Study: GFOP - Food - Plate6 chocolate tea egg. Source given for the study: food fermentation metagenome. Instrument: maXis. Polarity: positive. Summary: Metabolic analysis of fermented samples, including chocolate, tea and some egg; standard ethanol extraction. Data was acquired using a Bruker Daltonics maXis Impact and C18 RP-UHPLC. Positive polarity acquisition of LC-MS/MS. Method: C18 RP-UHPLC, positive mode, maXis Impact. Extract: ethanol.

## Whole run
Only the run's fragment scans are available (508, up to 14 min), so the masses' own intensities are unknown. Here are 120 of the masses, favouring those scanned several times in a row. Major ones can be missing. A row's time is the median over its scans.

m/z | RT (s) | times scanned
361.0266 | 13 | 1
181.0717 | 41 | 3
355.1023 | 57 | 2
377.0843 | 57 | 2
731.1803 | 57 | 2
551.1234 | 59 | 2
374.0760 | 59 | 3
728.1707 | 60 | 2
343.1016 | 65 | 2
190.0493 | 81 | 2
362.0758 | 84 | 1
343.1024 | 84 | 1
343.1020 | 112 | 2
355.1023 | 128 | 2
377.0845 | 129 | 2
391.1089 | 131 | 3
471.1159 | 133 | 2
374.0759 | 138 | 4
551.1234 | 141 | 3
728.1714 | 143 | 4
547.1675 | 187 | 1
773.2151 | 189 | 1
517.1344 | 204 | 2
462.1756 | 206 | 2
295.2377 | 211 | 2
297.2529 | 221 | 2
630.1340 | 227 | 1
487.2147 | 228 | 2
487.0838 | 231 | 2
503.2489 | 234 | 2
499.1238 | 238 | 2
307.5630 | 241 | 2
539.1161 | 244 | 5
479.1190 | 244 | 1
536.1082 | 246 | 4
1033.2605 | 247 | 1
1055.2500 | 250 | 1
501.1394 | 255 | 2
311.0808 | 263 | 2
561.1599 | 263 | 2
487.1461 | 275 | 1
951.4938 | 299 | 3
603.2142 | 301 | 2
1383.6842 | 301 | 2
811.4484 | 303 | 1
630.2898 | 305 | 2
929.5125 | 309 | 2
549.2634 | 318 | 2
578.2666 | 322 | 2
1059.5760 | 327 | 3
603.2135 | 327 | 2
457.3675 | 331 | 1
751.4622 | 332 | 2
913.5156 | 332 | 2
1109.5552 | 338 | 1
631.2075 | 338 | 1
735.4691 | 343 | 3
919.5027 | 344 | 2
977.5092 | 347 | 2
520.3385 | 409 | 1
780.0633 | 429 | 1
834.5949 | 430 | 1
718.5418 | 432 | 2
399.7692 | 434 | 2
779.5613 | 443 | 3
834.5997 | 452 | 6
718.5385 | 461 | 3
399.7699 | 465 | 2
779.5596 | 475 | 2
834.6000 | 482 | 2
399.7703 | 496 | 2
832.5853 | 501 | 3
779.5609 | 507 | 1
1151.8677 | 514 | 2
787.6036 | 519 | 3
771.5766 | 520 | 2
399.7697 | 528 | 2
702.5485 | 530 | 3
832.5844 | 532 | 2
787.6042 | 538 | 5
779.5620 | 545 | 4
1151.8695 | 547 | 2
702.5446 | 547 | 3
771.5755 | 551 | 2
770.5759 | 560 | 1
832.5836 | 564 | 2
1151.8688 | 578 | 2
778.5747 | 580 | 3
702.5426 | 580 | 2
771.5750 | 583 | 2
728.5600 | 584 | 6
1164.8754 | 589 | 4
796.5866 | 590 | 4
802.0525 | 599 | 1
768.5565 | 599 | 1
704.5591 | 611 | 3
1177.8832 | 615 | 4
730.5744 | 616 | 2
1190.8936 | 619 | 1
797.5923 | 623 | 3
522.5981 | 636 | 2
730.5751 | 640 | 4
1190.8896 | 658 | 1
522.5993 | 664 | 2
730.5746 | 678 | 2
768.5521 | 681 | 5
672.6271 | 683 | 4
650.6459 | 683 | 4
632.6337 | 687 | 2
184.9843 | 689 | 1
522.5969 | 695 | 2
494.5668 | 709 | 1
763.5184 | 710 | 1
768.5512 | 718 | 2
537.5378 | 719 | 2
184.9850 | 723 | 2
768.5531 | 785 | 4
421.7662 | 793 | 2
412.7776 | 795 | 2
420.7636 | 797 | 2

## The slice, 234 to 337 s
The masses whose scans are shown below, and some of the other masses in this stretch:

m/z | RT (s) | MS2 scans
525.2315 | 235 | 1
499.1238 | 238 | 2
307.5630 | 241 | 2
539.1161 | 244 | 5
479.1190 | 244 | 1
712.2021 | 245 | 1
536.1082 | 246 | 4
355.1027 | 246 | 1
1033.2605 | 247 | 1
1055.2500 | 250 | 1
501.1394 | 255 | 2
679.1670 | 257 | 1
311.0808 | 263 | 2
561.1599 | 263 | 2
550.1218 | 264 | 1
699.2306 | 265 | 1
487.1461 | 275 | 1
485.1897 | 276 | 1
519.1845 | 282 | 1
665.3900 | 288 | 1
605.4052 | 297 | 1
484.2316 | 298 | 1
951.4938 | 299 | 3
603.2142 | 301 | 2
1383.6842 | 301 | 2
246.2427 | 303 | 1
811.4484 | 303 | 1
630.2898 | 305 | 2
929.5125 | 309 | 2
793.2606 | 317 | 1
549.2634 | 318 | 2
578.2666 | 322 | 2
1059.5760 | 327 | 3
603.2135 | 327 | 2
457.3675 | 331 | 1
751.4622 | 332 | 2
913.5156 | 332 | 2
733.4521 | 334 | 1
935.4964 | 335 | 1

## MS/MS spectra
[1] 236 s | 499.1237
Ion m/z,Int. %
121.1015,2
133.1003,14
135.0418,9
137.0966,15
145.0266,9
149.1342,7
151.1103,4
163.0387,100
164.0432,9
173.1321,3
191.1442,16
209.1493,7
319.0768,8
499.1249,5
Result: Tentatively Isochlorogenic acid A, O=C(C=Cc1ccc(O)c(O)c1)OC1CC(O)(C(=O)O)CC(OC(=O)C=Cc2ccc(O)c(O)c2)C1O (C25H24O12, [M+H-H2O]+). Likely class: Organooxygen compounds. A better scan would help confirm this.
Possible structures (probability):
- Isochlorogenic acid A, O=C(C=Cc1ccc(O)c(O)c1)OC1CC(O)(C(=O)O)CC(OC(=O)C=Cc2ccc(O)c(O)c2)C1O as [M+H-H2O]+ 0.61
- 3,4-di-O-caffeoylquinic acid, O=C(C=Cc1ccc(O)c(O)c1)OC1CC(O)(C(=O)O)CC(O)C1OC(=O)C=Cc1ccc(O)c(O)c1 as [M+H-H2O]+ 0.06
- Cynarin, O=C(C=Cc1ccc(O)c(O)c1)OC1CC(OC(=O)C=Cc2ccc(O)c(O)c2)(C(=O)O)CC(O)C1O as [M+H-H2O]+ 0.05
- 3,4-Dicaffeoyl-1,5-quinolactone, O=C(C=Cc1ccc(O)c(O)c1)OC1CC2(O)CC(OC2=O)C1OC(=O)C=Cc1ccc(O)c(O)c1 as [M+H]+ 0.04
- other 0.24

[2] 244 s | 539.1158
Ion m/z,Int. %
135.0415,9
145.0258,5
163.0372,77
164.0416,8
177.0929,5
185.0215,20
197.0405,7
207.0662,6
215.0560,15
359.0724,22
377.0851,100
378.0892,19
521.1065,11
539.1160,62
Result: The ion is C25H24NaO12+. A better scan would help confirm this.

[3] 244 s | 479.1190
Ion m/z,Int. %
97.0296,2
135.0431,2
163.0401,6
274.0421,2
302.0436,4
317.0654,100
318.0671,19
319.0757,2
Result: Precursor loses C6H10O5 to 317.0654. The ion is C22H23O12+. Likely class: Flavonoids. A better scan would help confirm this.

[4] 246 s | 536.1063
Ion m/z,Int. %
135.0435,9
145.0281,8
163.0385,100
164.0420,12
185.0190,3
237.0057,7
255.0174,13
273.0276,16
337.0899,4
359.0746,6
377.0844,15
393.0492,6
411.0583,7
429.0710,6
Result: Candidate ion formulas, none certain: C27H19N3NaO8+, score 0.09. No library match.

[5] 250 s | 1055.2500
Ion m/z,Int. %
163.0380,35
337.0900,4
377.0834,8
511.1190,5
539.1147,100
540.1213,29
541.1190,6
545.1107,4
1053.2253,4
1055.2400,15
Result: Peaks explained: 511.1190 C24H24NaO11+, 377.0834 C16H18NaO9+, 163.0380 C9H7O3+. The ion is C50H48NaO24+. Some main peaks are unassigned, so the spectrum may be mixed.

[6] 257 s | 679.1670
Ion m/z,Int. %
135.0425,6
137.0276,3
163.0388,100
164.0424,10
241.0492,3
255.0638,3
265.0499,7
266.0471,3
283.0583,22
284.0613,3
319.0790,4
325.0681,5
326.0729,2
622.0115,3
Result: Fragments: 325.0681 C18H13O6+, 319.0790 C16H15O7+, 283.0583 C16H11O5+, 163.0388 C9H7O3+. C34H31O15+; most likely C34H30O15 as [M+H]+. No structure assigned.
Possible structures for C34H30O15 [M+H]+ (probability):
- 1,3,5-Tricaffeoylquinic acid, O=C(C=Cc1ccc(O)c(O)c1)OC1CC(OC(=O)C=Cc2ccc(O)c(O)c2)(C(=O)O)CC(OC(=O)C=Cc2ccc(O)c(O)c2)C1O 0.25
- 3,4,5-tricaffeoylquinic acid, O=C(C=Cc1ccc(O)c(O)c1)OC1CC(O)(C(=O)O)CC(OC(=O)C=Cc2ccc(O)c(O)c2)C1OC(=O)C=Cc1ccc(O)c(O)c1 0.24
- O=C(C=Cc1ccc(O)c(O)c1)OC1CC(OC(=O)C=Cc2ccc(O)c(O)c2)(C(=O)O)CC(O)C1OC(=O)C=Cc1ccc(O)c(O)c1 0.07
- O=C(C=Cc1ccc(O)c(O)c1)OC1CCC(O)(C(=O)O)C(OC(=O)C=Cc2ccc(O)c(O)c2)C1OC(=O)C=Cc1ccc(O)c(O)c1 0.04
- other 0.40

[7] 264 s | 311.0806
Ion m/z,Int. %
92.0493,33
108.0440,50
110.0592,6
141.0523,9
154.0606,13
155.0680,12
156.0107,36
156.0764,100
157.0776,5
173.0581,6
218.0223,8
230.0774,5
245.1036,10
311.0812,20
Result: Peaks explained: 156.0764 C6H10N3O2+, 156.0107 C6H6NO2S+, 108.0440 C6H6NO+. Likely Sulfadimethoxine, COc1cc(NS(=O)(=O)c2ccc(N)cc2)nc(OC)n1 (C12H14N4O4S, [M+H]+). Likely class: Benzene and substituted derivatives.
Possible structures for C12H14N4O4S [M+H]+ (probability):
- Sulfadimethoxine, COc1cc(NS(=O)(=O)c2ccc(N)cc2)nc(OC)n1 0.78
- sulphamoprine, COc1cc(OC)nc(NS(=O)(=O)c2ccc(N)cc2)n1 0.09
- Sulfadoxine, COc1ncnc(NS(=O)(=O)c2ccc(N)cc2)c1OC 0.05
- other 0.08

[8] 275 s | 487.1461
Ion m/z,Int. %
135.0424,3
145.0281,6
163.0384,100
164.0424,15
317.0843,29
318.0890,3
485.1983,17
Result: Precursor loses C12H20O10 to 163.0384. Candidate ion formulas, none certain: C22H23N4O9+, score 0.10. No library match.

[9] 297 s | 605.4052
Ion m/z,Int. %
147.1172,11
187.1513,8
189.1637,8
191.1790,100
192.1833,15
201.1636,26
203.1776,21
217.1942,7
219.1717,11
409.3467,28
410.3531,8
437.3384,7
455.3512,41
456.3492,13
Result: Assigned ions: 455.3512 C30H47O3+, 409.3467 C29H45O+, 201.1636 C15H21+, 191.1790 C14H23+. Likely ziyuglycoside II, CC1CCC2(C(=O)O)CCC3(C)C(=CCC4C5(C)CCC(OC6OCC(O)C(O)C6O)C(C)(C)C5CCC43C)C2C1(C)O or a close isomer (C35H56O8, [M+H]+). Likely class: Prenol lipids.
Possible structures for C35H56O8 [M+H]+ (probability):
- ziyuglycoside II, CC1CCC2(C(=O)O)CCC3(C)C(=CCC4C5(C)CCC(OC6OCC(O)C(O)C6O)C(C)(C)C5CCC43C)C2C1(C)O 0.18
- CC1(C)CCC2(C(=O)O)CCC3(C)C(=CCC4C5(C)CCC(OC6OCC(O)C(O)C6O)C(C)(C)C5CCC43C)C2C1O 0.07
- other 0.75

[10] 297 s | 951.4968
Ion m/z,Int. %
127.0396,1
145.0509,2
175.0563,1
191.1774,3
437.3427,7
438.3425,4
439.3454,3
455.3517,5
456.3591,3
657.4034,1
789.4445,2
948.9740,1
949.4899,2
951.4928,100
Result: Best ion formula, uncertain: C47H76NaO18+. A better scan would help confirm this.

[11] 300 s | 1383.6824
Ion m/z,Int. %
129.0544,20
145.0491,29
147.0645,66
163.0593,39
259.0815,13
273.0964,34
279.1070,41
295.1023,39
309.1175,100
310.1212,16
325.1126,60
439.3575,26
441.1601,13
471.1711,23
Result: Fragments: 325.1126 C12H21O10+, 309.1175 C12H21O9+, 279.1070 C11H19O8+, 147.0645 C6H11O4+. [M+H]+ of C65H106O31; a weak lead is CC1OC(OC2C(OC3CCC4(C)C(CCC5(C)C4CC=C4C6CC(C)(C)CCC6(C(=O)OC6OC(COC7OC(CO)C(O)C(O)C7O)C(O)C(O)C6O)CCC45C)C3(C)C)OCC(O)C2O)C(O)C(OC2OC(CO)C(OC3OC(CO)C(O)C(O)C3O)C(O)C2O)C1O or something close to it. Likely class: Prenol lipids.
Possible structures for C65H106O31 [M+H]+ (probability):
- CC1OC(OC2C(OC3CCC4(C)C(CCC5(C)C4CC=C4C6CC(C)(C)CCC6(C(=O)OC6OC(COC7OC(CO)C(O)C(O)C7O)C(O)C(O)C6O)CCC45C)C3(C)C)OCC(O)C2O)C(O)C(OC2OC(CO)C(OC3OC(CO)C(O)C(O)C3O)C(O)C2O)C1O 0.06
- CC1OC(OC2C(CO)OC(OCC3OC(OC(=O)C45CCC(C)(C)CC4C4=CCC6C7(C)CCC(OC8OCC(OC9OC(CO)C(O)C(O)C9O)C(O)C8OC8OC(CO)C(O)C(O)C8O)C(C)(C)C7CCC6(C)C4(C)CC5)C(O)C(O)C3O)C(O)C2O)C(O)C(O)C1O 0.05
- other 0.89

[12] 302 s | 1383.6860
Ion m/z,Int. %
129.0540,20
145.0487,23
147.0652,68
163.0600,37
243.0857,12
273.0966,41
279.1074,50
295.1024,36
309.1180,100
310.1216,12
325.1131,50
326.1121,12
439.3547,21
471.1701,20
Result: Assigned ions: 325.1131 C12H21O10+, 309.1180 C12H21O9+, 279.1074 C11H19O8+, 273.0966 C12H17O7+, 163.0600 C6H11O5+, 147.0652 C6H11O4+. [M+H]+ of C65H106O31; a weak lead is CC1OC(OC2C(OC3CCC4(C)C(CCC5(C)C4CC=C4C6CC(C)(C)CCC6(C(=O)OC6OC(COC7OC(CO)C(O)C(O)C7O)C(O)C(O)C6O)CCC45C)C3(C)C)OCC(O)C2O)C(O)C(OC2OC(CO)C(OC3OC(CO)C(O)C(O)C3O)C(O)C2O)C1O or something close to it. Likely class: Prenol lipids.
Possible structures for C65H106O31 [M+H]+ (probability):
- CC1OC(OC2C(OC3CCC4(C)C(CCC5(C)C4CC=C4C6CC(C)(C)CCC6(C(=O)OC6OC(COC7OC(CO)C(O)C(O)C7O)C(O)C(O)C6O)CCC45C)C3(C)C)OCC(O)C2O)C(O)C(OC2OC(CO)C(OC3OC(CO)C(O)C(O)C3O)C(O)C2O)C1O 0.06
- CC1OC(OC2C(CO)OC(OCC3OC(OC(=O)C45CCC(C)(C)CC4C4=CCC6C7(C)CCC(OC8OCC(OC9OC(CO)C(O)C(O)C9O)C(O)C8OC8OC(CO)C(O)C(O)C8O)C(C)(C)C7CCC6(C)C4(C)CC5)C(O)C(O)C3O)C(O)C2O)C(O)C(O)C1O 0.05
- other 0.89

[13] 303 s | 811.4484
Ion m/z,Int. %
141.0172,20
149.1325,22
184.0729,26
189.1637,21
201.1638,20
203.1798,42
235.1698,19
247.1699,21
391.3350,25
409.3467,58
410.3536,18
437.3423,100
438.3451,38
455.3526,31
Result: Assigned product ions: 409.3467 C29H45O+, 391.3350 C29H43+. C42H67O15+; most likely C42H66O15 as [M+H]+. No structure assigned.

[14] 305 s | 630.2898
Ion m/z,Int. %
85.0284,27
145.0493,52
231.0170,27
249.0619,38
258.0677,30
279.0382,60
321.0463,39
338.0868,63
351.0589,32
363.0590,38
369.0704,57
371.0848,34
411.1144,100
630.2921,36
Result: By mass alone: 85.0284 C4H5O2+. No confident formula. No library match.

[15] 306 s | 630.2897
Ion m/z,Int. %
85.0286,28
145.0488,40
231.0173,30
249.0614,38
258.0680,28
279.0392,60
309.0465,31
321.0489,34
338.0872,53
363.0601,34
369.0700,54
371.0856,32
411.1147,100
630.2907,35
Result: By mass alone: 85.0286 C4H5O2+. No confident formula. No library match.

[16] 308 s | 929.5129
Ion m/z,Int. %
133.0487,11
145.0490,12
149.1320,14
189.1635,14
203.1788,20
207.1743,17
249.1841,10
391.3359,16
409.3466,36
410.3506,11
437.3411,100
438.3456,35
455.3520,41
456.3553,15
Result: Peaks explained: 455.3520 C30H47O3+, 437.3411 C30H45O2+. C47H77O18+; most likely C47H76O18 as [M+H]+. No structure assigned. Likely class: Prenol lipids.
Possible structures for C47H76O18 [M+H]+ (probability):
- Medicoside F, CC1(C)CCC2(C(=O)OC3OC(CO)C(O)C(O)C3O)CCC3(C)C(=CCC4C5(C)CCC(OC6OCC(O)C(O)C6OC6OC(CO)C(O)C(O)C6O)C(C)(CO)C5CCC43C)C2C1 0.04
- CC1(C)CCC2(C(=O)O)CCC3(C)C(=CCC4C5(C)CCC(OC6OCC(O)C(O)C6OC6OC(CO)C(O)C(OC7OC(CO)C(O)C(O)C7O)C6O)C(C)(CO)C5CCC43C)C2C1 0.04
- CC1(C)CCC2(C(=O)O)CCC3(C)C(=CCC4C5(C)CCC(OC6OCC(OC7OC(CO)C(OC8OC(CO)C(O)C(O)C8O)C(O)C7O)C(O)C6O)C(C)(CO)C5CCC43C)C2C1 0.04
- other 0.88

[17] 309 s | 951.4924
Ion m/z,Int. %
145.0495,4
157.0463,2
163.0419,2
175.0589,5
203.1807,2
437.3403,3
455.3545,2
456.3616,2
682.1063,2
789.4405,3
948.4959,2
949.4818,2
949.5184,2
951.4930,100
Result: Assigned product ions: 175.0589 C7H11O5+, 145.0495 C6H9O4+. Best ion formula, uncertain: C47H76NaO18+.
Possible structures for C47H76O18 [M+Na]+ (probability):
- Medicoside F, CC1(C)CCC2(C(=O)OC3OC(CO)C(O)C(O)C3O)CCC3(C)C(=CCC4C5(C)CCC(OC6OCC(O)C(O)C6OC6OC(CO)C(O)C(O)C6O)C(C)(CO)C5CCC43C)C2C1 0.10
- other 0.90

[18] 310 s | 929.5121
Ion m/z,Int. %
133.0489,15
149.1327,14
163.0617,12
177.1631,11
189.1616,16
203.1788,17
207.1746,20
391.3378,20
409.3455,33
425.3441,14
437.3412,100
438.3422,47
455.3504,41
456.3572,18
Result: Peaks explained: 455.3504 C30H47O3+, 437.3412 C30H45O2+, 409.3455 C29H45O+. C47H77O18+; most likely C47H76O18 as [M+H]+. No structure assigned. Likely class: Prenol lipids.
Possible structures for C47H76O18 [M+H]+ (probability):
- Medicoside F, CC1(C)CCC2(C(=O)OC3OC(CO)C(O)C(O)C3O)CCC3(C)C(=CCC4C5(C)CCC(OC6OCC(O)C(O)C6OC6OC(CO)C(O)C(O)C6O)C(C)(CO)C5CCC43C)C2C1 0.04
- CC1(C)CCC2(C(=O)O)CCC3(C)C(=CCC4C5(C)CCC(OC6OCC(O)C(O)C6OC6OC(CO)C(O)C(OC7OC(CO)C(O)C(O)C7O)C6O)C(C)(CO)C5CCC43C)C2C1 0.04
- CC1(C)CCC2(C(=O)O)CCC3(C)C(=CCC4C5(C)CCC(OC6OCC(OC7OC(CO)C(OC8OC(CO)C(O)C(O)C8O)C(O)C7O)C(O)C6O)C(C)(CO)C5CCC43C)C2C1 0.04
- other 0.88

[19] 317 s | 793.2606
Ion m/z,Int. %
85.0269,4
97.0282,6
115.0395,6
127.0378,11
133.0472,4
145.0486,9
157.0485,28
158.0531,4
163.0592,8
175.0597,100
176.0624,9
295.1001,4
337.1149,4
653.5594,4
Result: Peaks explained: 175.0597 C7H11O5+, 163.0592 C6H11O5+, 157.0485 C7H9O4+, 145.0486 C6H9O4+, 127.0378 C6H7O3+, 97.0282 C5H5O2+. Best ion formula, uncertain: C30H49O24+. Likely class: Organooxygen compounds.

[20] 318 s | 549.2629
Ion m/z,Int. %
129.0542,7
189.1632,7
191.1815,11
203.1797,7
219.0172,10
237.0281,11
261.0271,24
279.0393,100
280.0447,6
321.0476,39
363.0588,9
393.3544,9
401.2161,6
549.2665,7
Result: By mass alone: 129.0542 C6H9O3+. No confident formula. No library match.

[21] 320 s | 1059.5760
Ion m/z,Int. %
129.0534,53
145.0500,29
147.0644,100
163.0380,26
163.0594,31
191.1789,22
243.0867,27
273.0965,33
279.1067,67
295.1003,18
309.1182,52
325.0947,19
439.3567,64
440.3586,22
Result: Assigned product ions: 279.1067 C11H19O8+, 147.0644 C6H11O4+. C53H87O21+; most likely C53H86O21 as [M+H]+. No structure assigned. Likely class: Prenol lipids.
Possible structures for C53H86O21 [M+H]+ (probability):
- Pulchinenoside E2, CC1OC(OC2C(OC3CCC4(C)C(CCC5(C)C4CC=C4C6CC(C)(C)CCC6(C(=O)O)CCC45C)C3(C)C)OCC(O)C2O)C(O)C(OC2OC(CO)C(OC3OC(CO)C(O)C(O)C3O)C(O)C2O)C1O 0.12
- CC1OC(OC2C(OC3C(OC4CCC5(C)C(CCC6(C)C5CC=C5C7CC(C)(C)CCC7(C(=O)OC7OC(CO)C(O)C(O)C7O)CCC56C)C4(C)C)OCC(O)C3O)OC(CO)C(O)C2O)C(O)C(O)C1O 0.06
- other 0.82

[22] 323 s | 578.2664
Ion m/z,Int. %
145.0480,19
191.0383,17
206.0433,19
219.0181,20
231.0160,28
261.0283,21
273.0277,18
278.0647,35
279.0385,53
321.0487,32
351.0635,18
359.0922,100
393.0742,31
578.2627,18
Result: No confident formula. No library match.

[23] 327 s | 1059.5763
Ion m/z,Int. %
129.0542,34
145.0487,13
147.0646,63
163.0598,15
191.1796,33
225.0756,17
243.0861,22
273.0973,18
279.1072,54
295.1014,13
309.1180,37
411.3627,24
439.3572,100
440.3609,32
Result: Assigned product ions: 439.3572 C30H47O2+, 147.0646 C6H11O4+. C53H87O21+; most likely C53H86O21 as [M+H]+. No structure assigned. Likely class: Prenol lipids.
Possible structures for C53H86O21 [M+H]+ (probability):
- Pulchinenoside E2, CC1OC(OC2C(OC3CCC4(C)C(CCC5(C)C4CC=C4C6CC(C)(C)CCC6(C(=O)O)CCC45C)C3(C)C)OCC(O)C2O)C(O)C(OC2OC(CO)C(OC3OC(CO)C(O)C(O)C3O)C(O)C2O)C1O 0.12
- CC1OC(OC2C(OC3C(OC4CCC5(C)C(CCC6(C)C5CC=C5C7CC(C)(C)CCC7(C(=O)OC7OC(CO)C(O)C(O)C7O)CCC56C)C4(C)C)OCC(O)C3O)OC(CO)C(O)C2O)C(O)C(O)C1O 0.06
- other 0.82

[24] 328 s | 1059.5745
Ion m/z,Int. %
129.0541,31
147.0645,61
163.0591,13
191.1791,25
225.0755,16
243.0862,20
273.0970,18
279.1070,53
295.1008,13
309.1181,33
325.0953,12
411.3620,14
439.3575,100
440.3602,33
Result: Assigned ions: 309.1181 C12H21O9+, 279.1070 C11H19O8+, 147.0645 C6H11O4+. Best ion formula, uncertain: C53H87O21+. Likely class: Prenol lipids.

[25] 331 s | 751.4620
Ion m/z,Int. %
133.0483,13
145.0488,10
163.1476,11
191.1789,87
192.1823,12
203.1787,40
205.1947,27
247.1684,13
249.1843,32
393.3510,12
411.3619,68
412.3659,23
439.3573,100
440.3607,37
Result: Assigned product ions: 439.3573 C30H47O2+, 411.3619 C29H47O+, 191.1789 C14H23+. C41H67O12+; most likely C41H66O12 as [M+H]+. No structure assigned. Likely class: Prenol lipids.
Possible structures for C41H66O12 [M+H]+ (probability):
- Saponin PE, CC1(C)CCC2(C(=O)O)CCC3(C)C(=CCC4C5(C)CCC(OC6OCC(O)C(O)C6OC6OC(CO)C(O)C(O)C6O)C(C)(C)C5CCC43C)C2C1 0.15
- CC1(C)CCC2(C(=O)OC3OC(COC4OCC(O)C(O)C4O)C(O)C(O)C3O)CCC3(C)C(=CCC4C5(C)CCC(O)C(C)(C)C5CCC43C)C2C1 0.04
- CC1(C)CCC2(C(=O)O)CCC3(C)C(=CCC4C5(C)CCC(OC6OC(COC7OC(CO)C(O)C7O)C(O)C(O)C6O)C(C)(C)C5CCC43C)C2C1 0.03
- Oleanolic acid 3-[glucosyl-(1->4)-xyloside], CC1(C)CCC2(C(=O)O)CCC3(C)C(=CCC4C5(C)CCC(OC6OCC(OC7OC(CO)C(O)C(O)C7O)C(O)C6O)C(C)(C)C5CCC43C)C2C1 0.03
- other 0.75

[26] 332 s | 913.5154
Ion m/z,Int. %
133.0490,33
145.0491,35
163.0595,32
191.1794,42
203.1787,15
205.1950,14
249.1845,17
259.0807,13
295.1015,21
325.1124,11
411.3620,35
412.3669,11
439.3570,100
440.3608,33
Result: Assigned product ions: 439.3570 C30H47O2+, 411.3620 C29H47O+, 191.1794 C14H23+. [M+H]+ of C47H76O17; a weak lead is CC1(C)CCC2(C(=O)O)CCC3(C)C(=CCC4C5(C)CCC(OC6OCC(O)C(OC7OC(CO)C(O)C(O)C7OC7OC(CO)C(O)C(O)C7O)C6O)C(C)(C)C5CCC43C)C2C1 or something close to it. Likely class: Prenol lipids.

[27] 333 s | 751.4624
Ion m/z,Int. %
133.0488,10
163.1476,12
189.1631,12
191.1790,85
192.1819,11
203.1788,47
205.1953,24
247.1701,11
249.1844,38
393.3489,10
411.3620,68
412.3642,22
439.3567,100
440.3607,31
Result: Assigned product ions: 439.3567 C30H47O2+, 411.3620 C29H47O+, 203.1788 C15H23+, 191.1790 C14H23+. C41H67O12+; most likely C41H66O12 as [M+H]+. No structure assigned. Likely class: Prenol lipids.
Possible structures for C41H66O12 [M+H]+ (probability):
- Saponin PE, CC1(C)CCC2(C(=O)O)CCC3(C)C(=CCC4C5(C)CCC(OC6OCC(O)C(O)C6OC6OC(CO)C(O)C(O)C6O)C(C)(C)C5CCC43C)C2C1 0.15
- CC1(C)CCC2(C(=O)OC3OC(COC4OCC(O)C(O)C4O)C(O)C(O)C3O)CCC3(C)C(=CCC4C5(C)CCC(O)C(C)(C)C5CCC43C)C2C1 0.04
- CC1(C)CCC2(C(=O)O)CCC3(C)C(=CCC4C5(C)CCC(OC6OC(COC7OC(CO)C(O)C7O)C(O)C(O)C6O)C(C)(C)C5CCC43C)C2C1 0.03
- Oleanolic acid 3-[glucosyl-(1->4)-xyloside], CC1(C)CCC2(C(=O)O)CCC3(C)C(=CCC4C5(C)CCC(OC6OCC(OC7OC(CO)C(O)C(O)C7O)C(O)C6O)C(C)(C)C5CCC43C)C2C1 0.03
- other 0.75

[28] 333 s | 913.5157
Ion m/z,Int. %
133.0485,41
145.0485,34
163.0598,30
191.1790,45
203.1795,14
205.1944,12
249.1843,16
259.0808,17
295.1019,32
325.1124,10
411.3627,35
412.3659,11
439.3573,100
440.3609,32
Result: Fragments: 439.3573 C30H47O2+, 191.1790 C14H23+. [M+H]+ of C47H76O17; a weak lead is CC1(C)CCC2(C(=O)O)CCC3(C)C(=CCC4C5(C)CCC(OC6OCC(O)C(OC7OC(CO)C(O)C(O)C7OC7OC(CO)C(O)C(O)C7O)C6O)C(C)(C)C5CCC43C)C2C1 or something close to it. Likely class: Prenol lipids.

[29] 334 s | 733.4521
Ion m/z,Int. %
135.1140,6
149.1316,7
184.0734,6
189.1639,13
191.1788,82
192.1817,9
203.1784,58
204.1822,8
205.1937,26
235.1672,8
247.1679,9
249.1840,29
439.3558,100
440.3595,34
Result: Elutes with scan 25, and the two masses fit one molecule, C41H66O12, as [M+H]+ there and [M+H-H2O]+ here. The ion is then C41H65O11+.
Possible structures for C41H66O12 [M+H-H2O]+ (probability):
- Saponin PE, CC1(C)CCC2(C(=O)O)CCC3(C)C(=CCC4C5(C)CCC(OC6OCC(O)C(O)C6OC6OC(CO)C(O)C(O)C6O)C(C)(C)C5CCC43C)C2C1 0.08
- Oleanolic acid 3-[glucosyl-(1->4)-xyloside], CC1(C)CCC2(C(=O)O)CCC3(C)C(=CCC4C5(C)CCC(OC6OCC(OC7OC(CO)C(O)C(O)C7O)C(O)C6O)C(C)(C)C5CCC43C)C2C1 0.03
- CC1(C)CCC2(C(=O)OC3OC(CO)C(O)C(O)C3O)CCC3(C)C(=CCC4C5(C)CCC(OC6OCC(O)C(O)C6O)C(C)(C)C5CCC43C)C2C1 0.03
- other 0.86

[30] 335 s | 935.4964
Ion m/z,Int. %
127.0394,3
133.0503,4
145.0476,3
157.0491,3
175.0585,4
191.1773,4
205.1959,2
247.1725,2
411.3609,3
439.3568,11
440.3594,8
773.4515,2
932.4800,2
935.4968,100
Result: Appears at about the same time as scan 26, and together they fit one molecule, C47H76O17, as [M+H]+ there and [M+Na]+ here. [M+Na]+ of C47H76O17; a weak lead is CC1(C)CCC2(C(=O)O)CCC3(C)C(=CCC4C5(C)CCC(OC6OCC(O)C(OC7OC(CO)C(O)C(O)C7OC7OC(CO)C(O)C(O)C7O)C6O)C(C)(C)C5CCC43C)C2C1 or something close to it. Likely class: Prenol lipids. Another ion of the same compound would help confirm this.

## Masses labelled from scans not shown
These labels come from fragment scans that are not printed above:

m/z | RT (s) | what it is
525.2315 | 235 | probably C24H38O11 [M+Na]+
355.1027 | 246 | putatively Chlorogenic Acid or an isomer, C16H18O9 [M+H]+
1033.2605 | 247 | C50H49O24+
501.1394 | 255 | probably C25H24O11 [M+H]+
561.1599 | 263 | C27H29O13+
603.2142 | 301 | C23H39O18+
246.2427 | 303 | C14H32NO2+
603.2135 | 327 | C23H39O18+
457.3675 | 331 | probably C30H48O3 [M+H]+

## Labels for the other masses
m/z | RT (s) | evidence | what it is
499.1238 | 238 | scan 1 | tentatively Isochlorogenic acid A, C25H24O12 [M+H-H2O]+
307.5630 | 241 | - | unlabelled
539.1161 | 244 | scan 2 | probably C25H24NaO12+
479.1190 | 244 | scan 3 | probably C22H23O12+
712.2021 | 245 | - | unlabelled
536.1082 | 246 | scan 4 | unlabelled
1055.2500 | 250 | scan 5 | probably C50H48NaO24+ (the spectrum may be mixed)
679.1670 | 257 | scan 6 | probably C34H30O15 [M+H]+
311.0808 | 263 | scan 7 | likely Sulfadimethoxine, C12H14N4O4S [M+H]+, often an added standard
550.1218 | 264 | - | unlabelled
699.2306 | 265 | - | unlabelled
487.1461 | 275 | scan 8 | unlabelled
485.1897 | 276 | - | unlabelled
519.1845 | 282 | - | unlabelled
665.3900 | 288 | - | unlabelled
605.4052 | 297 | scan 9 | likely ziyuglycoside II or an isomer, C35H56O8 [M+H]+
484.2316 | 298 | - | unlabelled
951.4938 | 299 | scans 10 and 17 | tentatively C47H76NaO18+
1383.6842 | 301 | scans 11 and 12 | tentatively CC1OC(OC2C(OC3CCC4(C)C(CCC5(C)C4CC=C4C6CC(C)(C)CCC6(C(=O)OC6OC(COC7OC(CO)C(O)C(O)C7O)C(O)C(O)C6O)CCC45C)C3(C)C)OCC(O)C2O)C(O)C(OC2OC(CO)C(OC3OC(CO)C(O)C(O)C3O)C(O)C2O)C1O or an isomer, C65H106O31 [M+H]+
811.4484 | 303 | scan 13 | probably C42H66O15 [M+H]+
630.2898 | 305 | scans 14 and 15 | unlabelled
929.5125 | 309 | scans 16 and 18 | probably C47H76O18 [M+H]+
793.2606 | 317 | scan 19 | tentatively C30H49O24+
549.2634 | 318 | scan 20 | unlabelled
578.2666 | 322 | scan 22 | unlabelled
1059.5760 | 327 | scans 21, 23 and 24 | probably C53H86O21 [M+H]+
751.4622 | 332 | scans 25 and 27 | probably C41H66O12 [M+H]+
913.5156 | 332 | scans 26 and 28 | tentatively CC1(C)CCC2(C(=O)O)CCC3(C)C(=CCC4C5(C)CCC(OC6OCC(O)C(OC7OC(CO)C(O)C(O)C7OC7OC(CO)C(O)C(O)C7O)C6O)C(C)(C)C5CCC43C)C2C1 or an isomer, C47H76O17 [M+H]+
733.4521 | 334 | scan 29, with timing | probably [M+H-H2O]+ of the molecule that gives 751.4622 (C41H66O12)
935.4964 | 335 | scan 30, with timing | probably [M+Na]+ of the molecule that gives 913.5156 (C47H76O17)

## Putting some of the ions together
- At 332 s, 2 masses probably come from one molecule, C41H66O12: 751.4622 [M+H]+ and 733.4521 [M+H-H2O]+.
- At 332 s, 2 masses probably come from one molecule, tentatively CC1(C)CCC2(C(=O)O)CCC3(C)C(=CCC4C5(C)CCC(OC6OCC(O)C(OC7OC(CO)C(O)C(O)C7OC7OC(CO)C(O)C(O)C7O)C6O)C(C)(C)C5CCC43C)C2C1 or an isomer (C47H76O17): 913.5156 [M+H]+ and 935.4964 [M+Na]+.